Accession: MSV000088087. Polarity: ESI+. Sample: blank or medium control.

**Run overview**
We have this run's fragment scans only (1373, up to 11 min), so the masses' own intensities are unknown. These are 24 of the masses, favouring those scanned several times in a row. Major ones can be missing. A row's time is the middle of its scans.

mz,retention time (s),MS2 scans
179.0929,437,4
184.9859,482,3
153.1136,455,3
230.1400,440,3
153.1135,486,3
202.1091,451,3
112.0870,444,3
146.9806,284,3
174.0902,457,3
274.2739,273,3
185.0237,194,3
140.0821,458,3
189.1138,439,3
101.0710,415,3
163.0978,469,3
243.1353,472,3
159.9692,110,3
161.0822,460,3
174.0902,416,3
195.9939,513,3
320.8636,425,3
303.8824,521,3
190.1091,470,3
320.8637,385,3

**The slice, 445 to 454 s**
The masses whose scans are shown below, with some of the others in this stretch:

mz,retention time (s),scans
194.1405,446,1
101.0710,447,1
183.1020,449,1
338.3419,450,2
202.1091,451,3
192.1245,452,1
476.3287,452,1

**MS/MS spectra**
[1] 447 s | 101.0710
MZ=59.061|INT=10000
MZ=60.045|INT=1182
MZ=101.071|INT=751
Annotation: Ion C4H9N2O+, likely [M+H]+ of C4H8N2O; structure open. Estimated probability 0.80.
Peaks:
59.061 C2H7N2+ (C2H2O lost)
60.045 C2H6NO+ (C2H3N lost)
101.071 C4H9N2O+ (precursor)

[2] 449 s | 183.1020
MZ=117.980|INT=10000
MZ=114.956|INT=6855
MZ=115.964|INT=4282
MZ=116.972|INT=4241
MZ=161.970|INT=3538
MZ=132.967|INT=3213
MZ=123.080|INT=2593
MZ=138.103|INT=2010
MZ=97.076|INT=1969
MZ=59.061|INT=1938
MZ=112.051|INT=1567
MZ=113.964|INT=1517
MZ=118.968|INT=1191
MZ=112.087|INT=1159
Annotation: Best ion formula, uncertain: C10H15O3+. The call may need more than this one scan. Much of the strong signal is not assigned to this ion.

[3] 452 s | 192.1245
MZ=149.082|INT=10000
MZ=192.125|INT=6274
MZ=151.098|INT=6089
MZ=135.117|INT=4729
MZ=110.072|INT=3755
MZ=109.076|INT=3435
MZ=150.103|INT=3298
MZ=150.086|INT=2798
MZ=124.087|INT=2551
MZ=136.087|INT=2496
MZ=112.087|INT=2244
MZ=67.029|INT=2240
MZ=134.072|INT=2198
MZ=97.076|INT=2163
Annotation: Best ion formula, uncertain: C9H14N5+. Estimated probability 0.88.
Peaks:
67.029 C3H3N2+
97.076 C5H9N2+ (C4H5N3 lost)
109.076 C6H9N2+ (C3H5N3 lost)
110.072 C5H8N3+ (C4H6N2 lost)
112.087 C5H10N3+ (C4H4N2 lost)
124.087 C6H10N3+ (C3H4N2 lost)
134.072 C7H8N3+ (C2H6N2 lost)
136.087 C7H10N3+ (C2H4N2 lost)
149.082 C7H9N4+ (C2H5N lost)
150.103 C8H12N3+ (CH2N2 lost)
151.098 C7H11N4+ (C2H3N lost)
192.125 C9H14N5+ (precursor)

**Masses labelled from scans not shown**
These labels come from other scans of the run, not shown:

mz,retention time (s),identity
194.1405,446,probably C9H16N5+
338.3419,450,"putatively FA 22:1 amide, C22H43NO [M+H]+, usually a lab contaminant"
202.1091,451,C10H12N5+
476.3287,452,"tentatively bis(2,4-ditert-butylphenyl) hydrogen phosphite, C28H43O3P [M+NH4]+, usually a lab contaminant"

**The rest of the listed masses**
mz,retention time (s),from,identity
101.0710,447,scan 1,probably C4H8N2O [M+H]+
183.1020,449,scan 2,tentatively C10H15O3+ (the spectrum may be mixed)
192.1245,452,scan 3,tentatively C9H14N5+